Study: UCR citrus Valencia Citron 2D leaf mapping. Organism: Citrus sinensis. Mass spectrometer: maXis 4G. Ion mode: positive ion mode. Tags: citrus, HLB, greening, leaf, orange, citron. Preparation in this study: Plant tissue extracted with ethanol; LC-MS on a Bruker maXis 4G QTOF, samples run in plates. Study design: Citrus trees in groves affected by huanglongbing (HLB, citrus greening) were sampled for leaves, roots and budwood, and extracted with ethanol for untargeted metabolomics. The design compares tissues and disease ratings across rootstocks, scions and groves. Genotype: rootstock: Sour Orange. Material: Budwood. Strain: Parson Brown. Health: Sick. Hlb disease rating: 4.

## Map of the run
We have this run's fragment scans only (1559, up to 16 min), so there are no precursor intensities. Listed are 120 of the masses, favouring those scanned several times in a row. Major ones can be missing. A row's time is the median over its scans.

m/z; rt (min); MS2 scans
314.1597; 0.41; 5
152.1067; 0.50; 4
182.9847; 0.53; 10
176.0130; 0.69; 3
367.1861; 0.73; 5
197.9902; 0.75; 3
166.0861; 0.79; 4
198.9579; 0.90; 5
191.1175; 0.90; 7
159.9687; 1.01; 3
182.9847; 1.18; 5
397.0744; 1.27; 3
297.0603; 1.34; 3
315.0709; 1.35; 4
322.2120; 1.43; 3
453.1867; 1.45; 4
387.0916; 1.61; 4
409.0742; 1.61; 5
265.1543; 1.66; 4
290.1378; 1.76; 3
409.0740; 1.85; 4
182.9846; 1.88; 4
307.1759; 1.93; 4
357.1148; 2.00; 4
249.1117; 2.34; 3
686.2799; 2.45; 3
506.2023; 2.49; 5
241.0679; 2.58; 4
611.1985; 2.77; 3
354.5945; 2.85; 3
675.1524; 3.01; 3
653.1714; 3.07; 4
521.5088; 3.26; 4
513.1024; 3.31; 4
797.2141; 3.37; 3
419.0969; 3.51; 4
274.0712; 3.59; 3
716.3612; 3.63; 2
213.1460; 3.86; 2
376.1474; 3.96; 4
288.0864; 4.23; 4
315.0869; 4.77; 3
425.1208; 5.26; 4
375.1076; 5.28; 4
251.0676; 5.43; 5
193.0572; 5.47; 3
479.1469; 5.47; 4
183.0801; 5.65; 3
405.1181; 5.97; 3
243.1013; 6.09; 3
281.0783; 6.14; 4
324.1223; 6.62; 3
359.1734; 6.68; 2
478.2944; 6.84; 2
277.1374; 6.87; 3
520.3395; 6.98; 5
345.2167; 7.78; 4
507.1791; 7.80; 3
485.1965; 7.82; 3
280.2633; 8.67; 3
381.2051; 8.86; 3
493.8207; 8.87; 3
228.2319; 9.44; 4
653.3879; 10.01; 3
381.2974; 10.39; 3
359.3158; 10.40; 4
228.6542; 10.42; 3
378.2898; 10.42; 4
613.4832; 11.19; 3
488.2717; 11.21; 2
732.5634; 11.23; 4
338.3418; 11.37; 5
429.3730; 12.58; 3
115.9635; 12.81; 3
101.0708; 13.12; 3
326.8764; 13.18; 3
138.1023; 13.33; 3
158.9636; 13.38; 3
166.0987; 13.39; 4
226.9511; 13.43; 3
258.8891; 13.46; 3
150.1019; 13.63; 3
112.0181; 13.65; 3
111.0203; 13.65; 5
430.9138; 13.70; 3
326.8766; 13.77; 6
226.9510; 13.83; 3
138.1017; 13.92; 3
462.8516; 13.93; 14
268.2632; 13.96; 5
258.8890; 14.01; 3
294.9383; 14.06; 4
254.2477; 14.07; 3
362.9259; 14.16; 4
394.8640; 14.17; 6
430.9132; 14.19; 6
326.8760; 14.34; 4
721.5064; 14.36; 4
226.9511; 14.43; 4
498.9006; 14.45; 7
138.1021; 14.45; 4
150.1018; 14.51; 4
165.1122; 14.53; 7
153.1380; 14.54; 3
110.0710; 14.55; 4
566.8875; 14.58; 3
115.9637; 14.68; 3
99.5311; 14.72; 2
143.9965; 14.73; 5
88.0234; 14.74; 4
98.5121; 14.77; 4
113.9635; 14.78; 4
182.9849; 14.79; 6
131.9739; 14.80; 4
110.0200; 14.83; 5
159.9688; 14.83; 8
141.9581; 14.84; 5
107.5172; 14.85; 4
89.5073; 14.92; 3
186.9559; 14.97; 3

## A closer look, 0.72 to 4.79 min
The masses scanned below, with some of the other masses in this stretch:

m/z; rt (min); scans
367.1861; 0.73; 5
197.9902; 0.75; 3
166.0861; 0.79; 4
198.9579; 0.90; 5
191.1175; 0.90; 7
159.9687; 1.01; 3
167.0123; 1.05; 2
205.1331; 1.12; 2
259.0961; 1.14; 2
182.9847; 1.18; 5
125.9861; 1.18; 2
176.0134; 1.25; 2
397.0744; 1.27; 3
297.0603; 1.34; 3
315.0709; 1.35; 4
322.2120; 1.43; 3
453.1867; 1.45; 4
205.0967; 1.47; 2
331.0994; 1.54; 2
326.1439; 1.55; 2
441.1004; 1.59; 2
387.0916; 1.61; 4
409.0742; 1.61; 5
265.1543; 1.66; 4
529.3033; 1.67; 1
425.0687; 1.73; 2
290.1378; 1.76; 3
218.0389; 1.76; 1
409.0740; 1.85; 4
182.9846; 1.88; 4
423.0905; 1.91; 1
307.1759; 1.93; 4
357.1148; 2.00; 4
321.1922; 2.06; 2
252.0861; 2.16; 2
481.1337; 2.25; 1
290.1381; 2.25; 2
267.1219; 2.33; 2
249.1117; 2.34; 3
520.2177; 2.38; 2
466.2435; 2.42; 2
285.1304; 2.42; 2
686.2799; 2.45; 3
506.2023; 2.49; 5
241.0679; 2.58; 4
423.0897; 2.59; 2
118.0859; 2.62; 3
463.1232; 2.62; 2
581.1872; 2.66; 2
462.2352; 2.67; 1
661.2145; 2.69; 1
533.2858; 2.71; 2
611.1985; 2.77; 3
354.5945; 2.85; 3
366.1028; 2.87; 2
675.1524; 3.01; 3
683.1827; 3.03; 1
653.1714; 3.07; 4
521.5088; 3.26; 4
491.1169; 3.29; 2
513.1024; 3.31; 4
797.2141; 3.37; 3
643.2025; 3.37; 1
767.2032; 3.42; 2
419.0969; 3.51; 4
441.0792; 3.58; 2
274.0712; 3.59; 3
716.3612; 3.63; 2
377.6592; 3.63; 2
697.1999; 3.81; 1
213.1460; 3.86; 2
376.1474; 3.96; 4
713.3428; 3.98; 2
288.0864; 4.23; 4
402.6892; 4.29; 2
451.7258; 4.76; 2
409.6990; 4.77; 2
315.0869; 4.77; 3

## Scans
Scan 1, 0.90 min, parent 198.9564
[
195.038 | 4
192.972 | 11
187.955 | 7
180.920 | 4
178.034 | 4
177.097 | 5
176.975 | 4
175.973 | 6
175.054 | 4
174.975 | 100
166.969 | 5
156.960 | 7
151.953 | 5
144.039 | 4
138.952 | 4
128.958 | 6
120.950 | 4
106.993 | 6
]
Likely inorganic or metal-containing ion. A better scan would help confirm this. Confidence 0.78.

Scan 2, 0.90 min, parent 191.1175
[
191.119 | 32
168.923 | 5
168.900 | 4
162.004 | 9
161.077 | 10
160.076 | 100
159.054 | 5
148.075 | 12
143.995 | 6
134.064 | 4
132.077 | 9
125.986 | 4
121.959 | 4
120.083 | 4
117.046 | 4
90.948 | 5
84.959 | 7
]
C11H15N2O+; most likely C11H14N2O as [M+H]+. No structure assigned. Confidence 0.93. Class: Indoles and derivatives. A better scan would help confirm this.
Assigned peaks: 191.119 = C11H15N2O+ (precursor) | 160.076 = C10H10NO+ (CH5N lost) | 148.075 = C9H10NO+ (C2H5N lost)
Candidates for C11H14N2O [M+H]+, with the chance of each: N-Methylserotonin, CNCCc1c[nH]c2ccc(O)cc12, p=22% | Norpsilocin, CNCCc1c[nH]c2cccc(O)c12, p=6% | alline, CN1CCC2(O)c3ccccc3NC12, p=4% | not listed, p=68%

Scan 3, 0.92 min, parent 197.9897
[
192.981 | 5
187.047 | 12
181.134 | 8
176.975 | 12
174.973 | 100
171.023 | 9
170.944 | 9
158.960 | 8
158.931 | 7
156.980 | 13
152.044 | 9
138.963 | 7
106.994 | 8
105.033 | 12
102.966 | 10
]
Likely inorganic or metal-containing ion. A better scan would help confirm this. Confidence 0.77.

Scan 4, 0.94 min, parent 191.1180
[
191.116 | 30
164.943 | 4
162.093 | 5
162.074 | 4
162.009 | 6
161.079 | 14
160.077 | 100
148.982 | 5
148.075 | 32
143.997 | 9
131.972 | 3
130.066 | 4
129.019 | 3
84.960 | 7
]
C11H15N2O+; most likely C11H14N2O as [M+H]+. No structure assigned. Confidence 0.92. Class: Indoles and derivatives. A better scan would help confirm this.
Assigned peaks: 191.116 = C11H15N2O+ (precursor) | 160.077 = C10H10NO+ (CH5N lost) | 148.075 = C9H10NO+ (C2H5N lost)
Candidates for C11H14N2O [M+H]+, with the chance of each: N-Methylserotonin, CNCCc1c[nH]c2ccc(O)cc12, p=22% | Norpsilocin, CNCCc1c[nH]c2cccc(O)c12, p=6% | alline, CN1CCC2(O)c3ccccc3NC12, p=4% | not listed, p=68%

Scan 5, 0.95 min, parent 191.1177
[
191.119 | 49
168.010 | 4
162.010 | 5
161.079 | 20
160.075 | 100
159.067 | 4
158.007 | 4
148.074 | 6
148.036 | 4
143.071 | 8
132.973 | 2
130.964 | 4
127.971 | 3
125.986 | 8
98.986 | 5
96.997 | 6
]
C11H15N2O+; most likely C11H14N2O as [M+H]+. No structure assigned. Confidence 0.90. Class: Indoles and derivatives. A better scan would help confirm this.
Assigned peaks: 191.119 = C11H15N2O+ (precursor) | 160.075 = C10H10NO+ (CH5N lost)
Candidates for C11H14N2O [M+H]+, with the chance of each: N-Methylserotonin, CNCCc1c[nH]c2ccc(O)cc12, p=20% | Norpsilocin, CNCCc1c[nH]c2cccc(O)c12, p=6% | alline, CN1CCC2(O)c3ccccc3NC12, p=4% | not listed, p=70%

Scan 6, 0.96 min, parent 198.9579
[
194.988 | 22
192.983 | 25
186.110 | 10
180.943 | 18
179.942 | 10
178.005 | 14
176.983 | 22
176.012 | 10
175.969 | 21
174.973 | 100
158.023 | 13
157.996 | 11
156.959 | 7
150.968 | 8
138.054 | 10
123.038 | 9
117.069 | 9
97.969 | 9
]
Likely inorganic or metal-containing ion. A better scan would help confirm this. Confidence 0.78.

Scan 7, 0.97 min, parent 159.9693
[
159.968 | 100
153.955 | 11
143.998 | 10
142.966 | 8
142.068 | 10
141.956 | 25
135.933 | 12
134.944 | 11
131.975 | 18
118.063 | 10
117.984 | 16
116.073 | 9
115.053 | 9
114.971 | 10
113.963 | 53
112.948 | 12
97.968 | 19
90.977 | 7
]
Likely inorganic or metal-containing ion. A better scan would help confirm this. Confidence 0.78.

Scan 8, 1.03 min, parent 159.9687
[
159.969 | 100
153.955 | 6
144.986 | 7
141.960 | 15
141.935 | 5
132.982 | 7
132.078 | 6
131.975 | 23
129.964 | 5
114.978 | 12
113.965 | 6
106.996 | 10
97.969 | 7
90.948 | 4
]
Likely inorganic or metal-containing ion. A better scan would help confirm this. Confidence 0.77.

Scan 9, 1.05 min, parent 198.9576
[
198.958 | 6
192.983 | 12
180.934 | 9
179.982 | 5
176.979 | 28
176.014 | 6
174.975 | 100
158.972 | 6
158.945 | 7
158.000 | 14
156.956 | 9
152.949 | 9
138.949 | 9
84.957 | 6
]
Likely inorganic or metal-containing ion. Confidence 0.80.

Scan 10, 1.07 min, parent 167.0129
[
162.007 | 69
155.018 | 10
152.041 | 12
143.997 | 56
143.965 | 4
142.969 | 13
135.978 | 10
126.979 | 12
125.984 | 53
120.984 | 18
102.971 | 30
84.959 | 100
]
Likely inorganic or metal-containing ion. Confidence 0.80.

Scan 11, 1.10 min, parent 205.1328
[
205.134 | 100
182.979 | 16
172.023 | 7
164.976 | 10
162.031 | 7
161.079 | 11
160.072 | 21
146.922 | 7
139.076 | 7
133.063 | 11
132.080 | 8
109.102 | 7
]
The ion is C12H17N2O+. A better scan would help confirm this.

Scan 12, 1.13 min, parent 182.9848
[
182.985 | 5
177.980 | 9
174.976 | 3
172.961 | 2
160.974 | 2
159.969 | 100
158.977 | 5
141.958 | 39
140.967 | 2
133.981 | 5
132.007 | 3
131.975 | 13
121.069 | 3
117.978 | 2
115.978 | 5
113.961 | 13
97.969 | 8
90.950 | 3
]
Likely inorganic or metal-containing ion. Confidence 0.80.

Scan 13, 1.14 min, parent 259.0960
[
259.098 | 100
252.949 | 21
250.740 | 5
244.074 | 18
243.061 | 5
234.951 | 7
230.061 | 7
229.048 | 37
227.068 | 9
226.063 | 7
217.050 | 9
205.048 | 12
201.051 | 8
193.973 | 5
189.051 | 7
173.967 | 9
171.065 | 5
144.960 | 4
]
The ion is C15H15O4+.

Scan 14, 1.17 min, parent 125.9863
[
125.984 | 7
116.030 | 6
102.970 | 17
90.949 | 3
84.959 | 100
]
Likely calcium adduct ion: CaC3H4NO2+. Confidence 0.65.

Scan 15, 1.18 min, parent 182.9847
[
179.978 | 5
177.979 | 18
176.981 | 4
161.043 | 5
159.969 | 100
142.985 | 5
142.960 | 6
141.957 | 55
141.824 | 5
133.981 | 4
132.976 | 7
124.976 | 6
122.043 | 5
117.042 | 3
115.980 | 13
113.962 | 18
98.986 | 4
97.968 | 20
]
Likely inorganic or metal-containing ion. Confidence 0.80.

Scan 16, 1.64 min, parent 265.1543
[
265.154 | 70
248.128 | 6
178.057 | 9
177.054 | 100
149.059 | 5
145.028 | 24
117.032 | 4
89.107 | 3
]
Feruloylputrescine, C14H20N2O3, [M+H]+, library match (level 2). SMILES COc1cc(C=CC(=O)NCCCCN)ccc1O. Compound class: Phenylpropanoids and polyketides / Cinnamic acids and derivatives.
Assigned peaks: 265.154 = C14H21N2O3+ (precursor) | 248.128 = C14H18NO3+ (NH3 lost) | 177.054 = C10H9O3+ feruloyl acylium | 149.059 = C9H9O2+ (*C=Cc1ccc(O)c(OC)c1) | 145.028 = C9H5O2+ | 117.032 = C8H5O+ (C6H16N2O2 lost) | 89.107 = C4H13N2+ (*NCCCCN)

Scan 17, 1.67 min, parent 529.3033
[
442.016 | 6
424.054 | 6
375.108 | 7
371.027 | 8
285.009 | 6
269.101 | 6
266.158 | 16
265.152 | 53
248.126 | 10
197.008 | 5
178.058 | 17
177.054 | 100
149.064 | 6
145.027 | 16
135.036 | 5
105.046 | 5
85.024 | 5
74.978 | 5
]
Comes out with scan 16, and the two masses fit one molecule, C14H20N2O3, as [M+H]+ there and [2M+H]+ here. That would make the ion C28H41N4O6+.
Assigned peaks: 266.158 = C11H24NO6+ | 197.008 = C8H5O6+ | 177.054 = C10H9O3+ | 105.046 = C6H5N2+

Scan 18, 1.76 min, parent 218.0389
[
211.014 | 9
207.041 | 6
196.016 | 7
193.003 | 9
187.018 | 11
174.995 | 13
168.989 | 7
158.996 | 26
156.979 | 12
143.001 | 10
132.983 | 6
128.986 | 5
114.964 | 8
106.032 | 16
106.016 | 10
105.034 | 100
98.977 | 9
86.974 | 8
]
Ranked ion formulas (unconfirmed): C10H8N3OS+, score 0.11.

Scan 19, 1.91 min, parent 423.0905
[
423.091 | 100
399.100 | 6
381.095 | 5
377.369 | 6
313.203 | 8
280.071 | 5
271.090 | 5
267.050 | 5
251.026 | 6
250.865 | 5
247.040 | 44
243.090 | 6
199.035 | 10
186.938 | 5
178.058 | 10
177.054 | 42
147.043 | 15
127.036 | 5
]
The ion is C17H20NaO11+. Confidence 0.91.
Assigned peaks: 423.091 = C17H20NaO11+ (precursor) | 267.050 = C12H11O7+ (C5H9NaO4 lost) | 199.035 = C10H8NaO3+ | 177.054 = C10H9O3+ | 147.043 = C9H7O2+ | 127.036 = C4H8NaO3+
Candidates for C17H20O11 [M+Na]+, with the chance of each: COc1cc(C=CC(=O)OC(C(=O)O)C(O)C(OC)C(O)C(=O)O)ccc1O, p=19% | not listed, p=81%

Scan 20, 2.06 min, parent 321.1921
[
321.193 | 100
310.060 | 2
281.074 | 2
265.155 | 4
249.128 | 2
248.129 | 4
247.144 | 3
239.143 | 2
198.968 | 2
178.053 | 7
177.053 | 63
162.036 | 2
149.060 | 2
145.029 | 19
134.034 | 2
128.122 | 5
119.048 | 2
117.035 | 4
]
C16H25N4O3+; most likely C16H24N4O3 as [M+H]+. No structure assigned. Confidence 0.94. Class: Cinnamic acids and derivatives.
Assigned peaks: 321.193 = C16H25N4O3+ (precursor) | 265.155 = C14H21N2O3+ (C2H4N2 lost) | 248.129 = C14H18NO3+ (C2H7N3 lost) | 247.144 = C14H19N2O2+ (C2H6N2O lost) | 145.029 = C9H5O2+ (C7H20N4O lost) | 117.035 = C8H5O+
Candidates for C16H24N4O3 [M+H]+, with the chance of each: CN=C(N)NCCCCNC(=O)C=Cc1ccc(O)c(OC)c1 (in silico), p=20% | not listed, p=80%

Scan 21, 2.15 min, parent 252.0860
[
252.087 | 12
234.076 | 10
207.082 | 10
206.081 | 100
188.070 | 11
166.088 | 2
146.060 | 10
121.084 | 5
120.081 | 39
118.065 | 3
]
The ion is C12H14NO5+. Confidence 1.00. Class: Carboxylic acids and derivatives.
Assigned peaks: 252.087 = C12H14NO5+ (precursor) | 234.076 = C12H12NO4+ (H2O lost) | 206.081 = C11H12NO3+ (CH2O2 lost) | 188.070 = C11H10NO2+ (CH2O2 + H2O lost) | 146.060 = C9H8NO+ (C3H6O4 lost) | 120.081 = C8H10N+ (C4H4O5 lost)

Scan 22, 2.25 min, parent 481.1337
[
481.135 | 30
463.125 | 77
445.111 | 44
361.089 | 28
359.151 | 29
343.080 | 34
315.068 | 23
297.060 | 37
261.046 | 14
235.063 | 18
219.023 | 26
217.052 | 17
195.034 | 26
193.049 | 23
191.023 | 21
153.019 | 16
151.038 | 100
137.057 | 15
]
C22H25O12+; most likely C22H24O12 as [M+H]+. No structure assigned. A better scan would help confirm this. Confidence 0.90.
Assigned peaks: 481.135 = C22H25O12+ (precursor) | 463.125 = C22H23O11+ (H2O lost) | 445.111 = C22H21O10+ (2 H2O lost) | 361.089 = C18H17O8+ (C4H8O4 lost) | 359.151 = C20H23O6+ (C2H2O6 lost) | 343.080 = C18H15O7+ (C4H10O5 lost) | 315.068 = C20H11O4+ | 297.060 = C13H13O8+ (C9H12O4 lost) | 261.046 = C6H13O11+ | 193.049 = C10H9O4+ | 153.019 = C7H5O4+ | 151.038 = C8H7O3+

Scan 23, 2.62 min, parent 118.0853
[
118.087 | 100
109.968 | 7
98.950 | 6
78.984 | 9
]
Tentative composition C5H12NO2+. A better scan would help confirm this.

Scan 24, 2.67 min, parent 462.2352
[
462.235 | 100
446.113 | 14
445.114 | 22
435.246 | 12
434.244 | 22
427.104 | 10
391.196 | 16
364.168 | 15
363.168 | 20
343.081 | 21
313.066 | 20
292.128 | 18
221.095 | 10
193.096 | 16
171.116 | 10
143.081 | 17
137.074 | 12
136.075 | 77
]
C22H32N5O6+; most likely C22H31N5O6 as [M+H]+. No structure assigned. Confidence 0.93. Class: Carboxylic acids and derivatives.
Assigned peaks: 462.235 = C22H32N5O6+ (precursor) | 391.196 = C19H27N4O5+ (C3H5NO lost) | 364.168 = C21H22N3O3+ | 292.128 = C14H18N3O4+ (C8H14N2O2 lost) | 193.096 = C10H13N2O2+ | 171.116 = C13H15+ | 143.081 = C6H11N2O2+ | 136.075 = C8H10NO+

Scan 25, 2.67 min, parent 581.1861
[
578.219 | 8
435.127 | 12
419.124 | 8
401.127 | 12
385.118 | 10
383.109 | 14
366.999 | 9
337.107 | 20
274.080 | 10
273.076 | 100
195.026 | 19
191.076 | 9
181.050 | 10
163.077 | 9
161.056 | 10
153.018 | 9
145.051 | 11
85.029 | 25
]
The ion is C27H33O14+. Confidence 1.00. Class: Flavonoids.
Assigned peaks: 435.127 = C21H23O10+ (C6H10O4 lost) | 401.127 = C14H25O13+ (C13H8O lost) | 383.109 = C21H19O7+ (C6H14O7 lost) | 337.107 = C20H17O5+ | 273.076 = C15H13O5+ | 181.050 = C9H9O4+ | 153.018 = C7H5O4+ | 85.029 = C4H5O2+
Candidates for C27H32O14 [M+H]+, with the chance of each: Naringenin-7-O-rutinoside, CC1OC(OCC2OC(Oc3cc(O)c4c(c3)OC(c3ccc(O)cc3)CC4=O)C(O)C(O)C2O)C(O)C(O)C1O, p=8% | CC1OC(Oc2cc(O)c3c(c2)OC(c2ccc(O)cc2)CC3=O)C(OC2OC(CO)C(O)C(O)C2O)C(O)C1O, p=7% | not listed, p=85%

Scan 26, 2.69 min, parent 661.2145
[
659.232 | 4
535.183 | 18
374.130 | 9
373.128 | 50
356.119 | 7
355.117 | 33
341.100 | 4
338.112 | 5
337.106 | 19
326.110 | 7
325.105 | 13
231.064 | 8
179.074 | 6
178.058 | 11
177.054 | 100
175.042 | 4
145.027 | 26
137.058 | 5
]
The ion is C32H37O15+. Confidence 0.98.
Assigned peaks: 535.183 = C26H31O12+ (C6H6O3 lost) | 373.128 = C20H21O7+ | 355.117 = C20H19O6+ | 337.106 = C20H17O5+ | 325.105 = C19H17O5+ | 231.064 = C13H11O4+ | 177.054 = C10H9O3+ | 145.027 = C9H5O2+ | 137.058 = C8H9O2+

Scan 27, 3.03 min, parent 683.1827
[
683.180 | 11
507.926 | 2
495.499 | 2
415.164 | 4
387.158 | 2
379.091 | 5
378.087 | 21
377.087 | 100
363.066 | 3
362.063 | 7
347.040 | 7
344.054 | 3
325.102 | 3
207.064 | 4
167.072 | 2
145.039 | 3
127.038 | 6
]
C30H35O18+; most likely C30H34O18 as [M+H]+. No structure assigned. Confidence 0.91.
Assigned peaks: 683.180 = C30H35O18+ (precursor) | 377.087 = C18H17O9+ | 347.040 = C16H11O9+ | 127.038 = C6H7O3+

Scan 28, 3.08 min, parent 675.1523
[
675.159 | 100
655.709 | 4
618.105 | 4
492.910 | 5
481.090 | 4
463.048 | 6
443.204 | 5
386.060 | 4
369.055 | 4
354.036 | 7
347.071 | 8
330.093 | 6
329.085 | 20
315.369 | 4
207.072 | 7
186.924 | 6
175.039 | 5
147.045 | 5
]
The ion is C29H32NaO17+. Confidence 0.94.
Assigned peaks: 675.159 = C29H32NaO17+ (precursor) | 175.039 = C10H7O3+ | 147.045 = C9H7O2+

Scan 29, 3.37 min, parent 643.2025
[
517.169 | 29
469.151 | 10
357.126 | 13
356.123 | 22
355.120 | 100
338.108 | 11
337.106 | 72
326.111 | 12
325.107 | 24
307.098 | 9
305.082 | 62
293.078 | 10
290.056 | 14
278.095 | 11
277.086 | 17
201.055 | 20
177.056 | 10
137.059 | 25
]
The ion is C32H35O14+. Confidence 0.98. Class: 2-arylbenzofuran flavonoids.
Assigned peaks: 517.169 = C26H29O11+ (C6H6O3 lost) | 337.106 = C20H17O5+ | 325.107 = C19H17O5+ | 307.098 = C19H15O4+ | 305.082 = C19H13O4+ | 293.078 = C18H13O4+ | 277.086 = C18H13O3+ | 201.055 = C12H9O3+ | 177.056 = C10H9O3+ | 137.059 = C8H9O2+

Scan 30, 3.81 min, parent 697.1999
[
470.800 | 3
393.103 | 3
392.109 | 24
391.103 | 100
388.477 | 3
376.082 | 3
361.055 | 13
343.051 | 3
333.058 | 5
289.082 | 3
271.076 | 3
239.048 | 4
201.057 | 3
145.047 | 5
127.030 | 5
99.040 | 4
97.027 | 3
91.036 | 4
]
C31H37O18+; most likely C31H36O18 as [M+H]+. No structure assigned. Confidence 0.91.
Assigned peaks: 391.103 = C19H19O9+ | 361.055 = C17H13O9+ | 333.058 = C16H13O8+
Candidates for C31H36O18 [M+H]+, with the chance of each: COc1cc(-c2oc3c(OC)c(O)c(OC)c(OC)c3c(=O)c2OC2OC(COC(=O)CC(C)(O)CC(=O)O)C(O)C(O)C2O)ccc1O, p=26% | not listed, p=74%

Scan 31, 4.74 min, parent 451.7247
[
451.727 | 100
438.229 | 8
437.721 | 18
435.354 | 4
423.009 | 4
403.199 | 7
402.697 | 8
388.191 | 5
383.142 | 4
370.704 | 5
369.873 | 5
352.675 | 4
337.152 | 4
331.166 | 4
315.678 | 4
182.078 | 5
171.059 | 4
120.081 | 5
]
Not annotated.

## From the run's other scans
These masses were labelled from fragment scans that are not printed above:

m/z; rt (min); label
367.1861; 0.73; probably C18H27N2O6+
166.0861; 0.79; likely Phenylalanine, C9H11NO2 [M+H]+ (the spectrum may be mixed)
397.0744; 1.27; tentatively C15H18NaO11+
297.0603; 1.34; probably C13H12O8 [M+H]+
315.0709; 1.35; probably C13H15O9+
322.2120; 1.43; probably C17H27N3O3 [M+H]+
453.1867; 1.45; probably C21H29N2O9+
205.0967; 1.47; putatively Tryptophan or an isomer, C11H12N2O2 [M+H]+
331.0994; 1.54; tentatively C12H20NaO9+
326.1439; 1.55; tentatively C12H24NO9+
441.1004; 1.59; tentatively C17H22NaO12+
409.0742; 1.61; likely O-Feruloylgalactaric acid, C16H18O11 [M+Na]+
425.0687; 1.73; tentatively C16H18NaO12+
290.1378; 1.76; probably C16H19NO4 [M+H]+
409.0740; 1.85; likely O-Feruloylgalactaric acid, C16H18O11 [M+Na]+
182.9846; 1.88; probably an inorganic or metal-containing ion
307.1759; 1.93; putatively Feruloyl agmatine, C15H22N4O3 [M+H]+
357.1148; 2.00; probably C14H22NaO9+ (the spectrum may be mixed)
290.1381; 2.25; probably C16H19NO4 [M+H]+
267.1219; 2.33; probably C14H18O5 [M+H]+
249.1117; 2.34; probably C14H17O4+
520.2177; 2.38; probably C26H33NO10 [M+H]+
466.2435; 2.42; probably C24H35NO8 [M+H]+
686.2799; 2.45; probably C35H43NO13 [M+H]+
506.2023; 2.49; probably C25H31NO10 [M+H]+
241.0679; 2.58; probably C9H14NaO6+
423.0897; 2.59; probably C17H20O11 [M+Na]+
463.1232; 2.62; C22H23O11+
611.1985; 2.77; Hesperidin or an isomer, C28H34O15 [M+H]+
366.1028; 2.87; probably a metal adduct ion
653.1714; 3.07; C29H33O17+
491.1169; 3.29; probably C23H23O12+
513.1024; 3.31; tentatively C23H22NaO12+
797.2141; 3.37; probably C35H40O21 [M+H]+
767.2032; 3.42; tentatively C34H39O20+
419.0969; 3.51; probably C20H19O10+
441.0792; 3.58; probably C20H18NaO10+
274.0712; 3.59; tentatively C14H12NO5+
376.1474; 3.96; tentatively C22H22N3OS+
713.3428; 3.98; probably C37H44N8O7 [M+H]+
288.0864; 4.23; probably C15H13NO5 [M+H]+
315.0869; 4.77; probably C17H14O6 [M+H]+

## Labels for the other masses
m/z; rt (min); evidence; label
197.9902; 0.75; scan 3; probably an inorganic or metal-containing ion
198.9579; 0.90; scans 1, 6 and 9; probably an inorganic or metal-containing ion
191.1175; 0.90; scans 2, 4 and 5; probably C11H14N2O [M+H]+
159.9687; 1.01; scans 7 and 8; probably an inorganic or metal-containing ion
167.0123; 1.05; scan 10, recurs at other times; probably an inorganic or metal-containing ion (perhaps background, or a peak's tail)
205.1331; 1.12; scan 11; probably C12H17N2O+
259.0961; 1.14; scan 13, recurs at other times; probably C15H15O4+ (perhaps background, or a peak's tail)
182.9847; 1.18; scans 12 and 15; probably an inorganic or metal-containing ion
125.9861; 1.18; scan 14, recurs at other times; probably a calcium adduct ion (perhaps background, or a peak's tail)
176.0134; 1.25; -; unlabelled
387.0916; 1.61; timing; probably [M+H]+ of the molecule that gives 409.0742 (likely O-Feruloylgalactaric acid)
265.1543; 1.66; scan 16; putatively Feruloylputrescine, C14H20N2O3 [M+H]+
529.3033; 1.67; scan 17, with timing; probably [2M+H]+ of the molecule that gives 265.1543 (putatively Feruloylputrescine)
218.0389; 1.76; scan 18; unlabelled
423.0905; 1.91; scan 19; C17H20NaO11+
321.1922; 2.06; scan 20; probably C16H24N4O3 [M+H]+
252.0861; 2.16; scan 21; C12H14NO5+
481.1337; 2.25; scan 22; probably C22H24O12 [M+H]+
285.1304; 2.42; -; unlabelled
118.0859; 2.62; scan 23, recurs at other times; tentatively C5H12NO2+ (perhaps background, or a peak's tail)
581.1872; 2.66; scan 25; C27H33O14+
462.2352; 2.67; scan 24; probably C22H31N5O6 [M+H]+
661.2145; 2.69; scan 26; C32H37O15+
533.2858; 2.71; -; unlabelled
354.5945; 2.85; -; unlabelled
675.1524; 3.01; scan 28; C29H32NaO17+
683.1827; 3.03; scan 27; probably C30H34O18 [M+H]+
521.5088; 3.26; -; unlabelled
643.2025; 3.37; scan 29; C32H35O14+
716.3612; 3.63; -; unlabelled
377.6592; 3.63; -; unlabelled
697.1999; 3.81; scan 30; probably C31H36O18 [M+H]+
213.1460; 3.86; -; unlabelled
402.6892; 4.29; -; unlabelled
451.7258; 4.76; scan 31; unlabelled
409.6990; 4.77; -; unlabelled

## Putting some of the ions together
- At 1.61 min, 2 masses probably come from one molecule, likely O-Feruloylgalactaric acid (C16H18O11): 409.0742 [M+Na]+ and 387.0916 [M+H]+.
- At 1.66 min, 2 masses probably come from one molecule, putatively Feruloylputrescine (C14H20N2O3): 265.1543 [M+H]+ and 529.3033 [2M+H]+.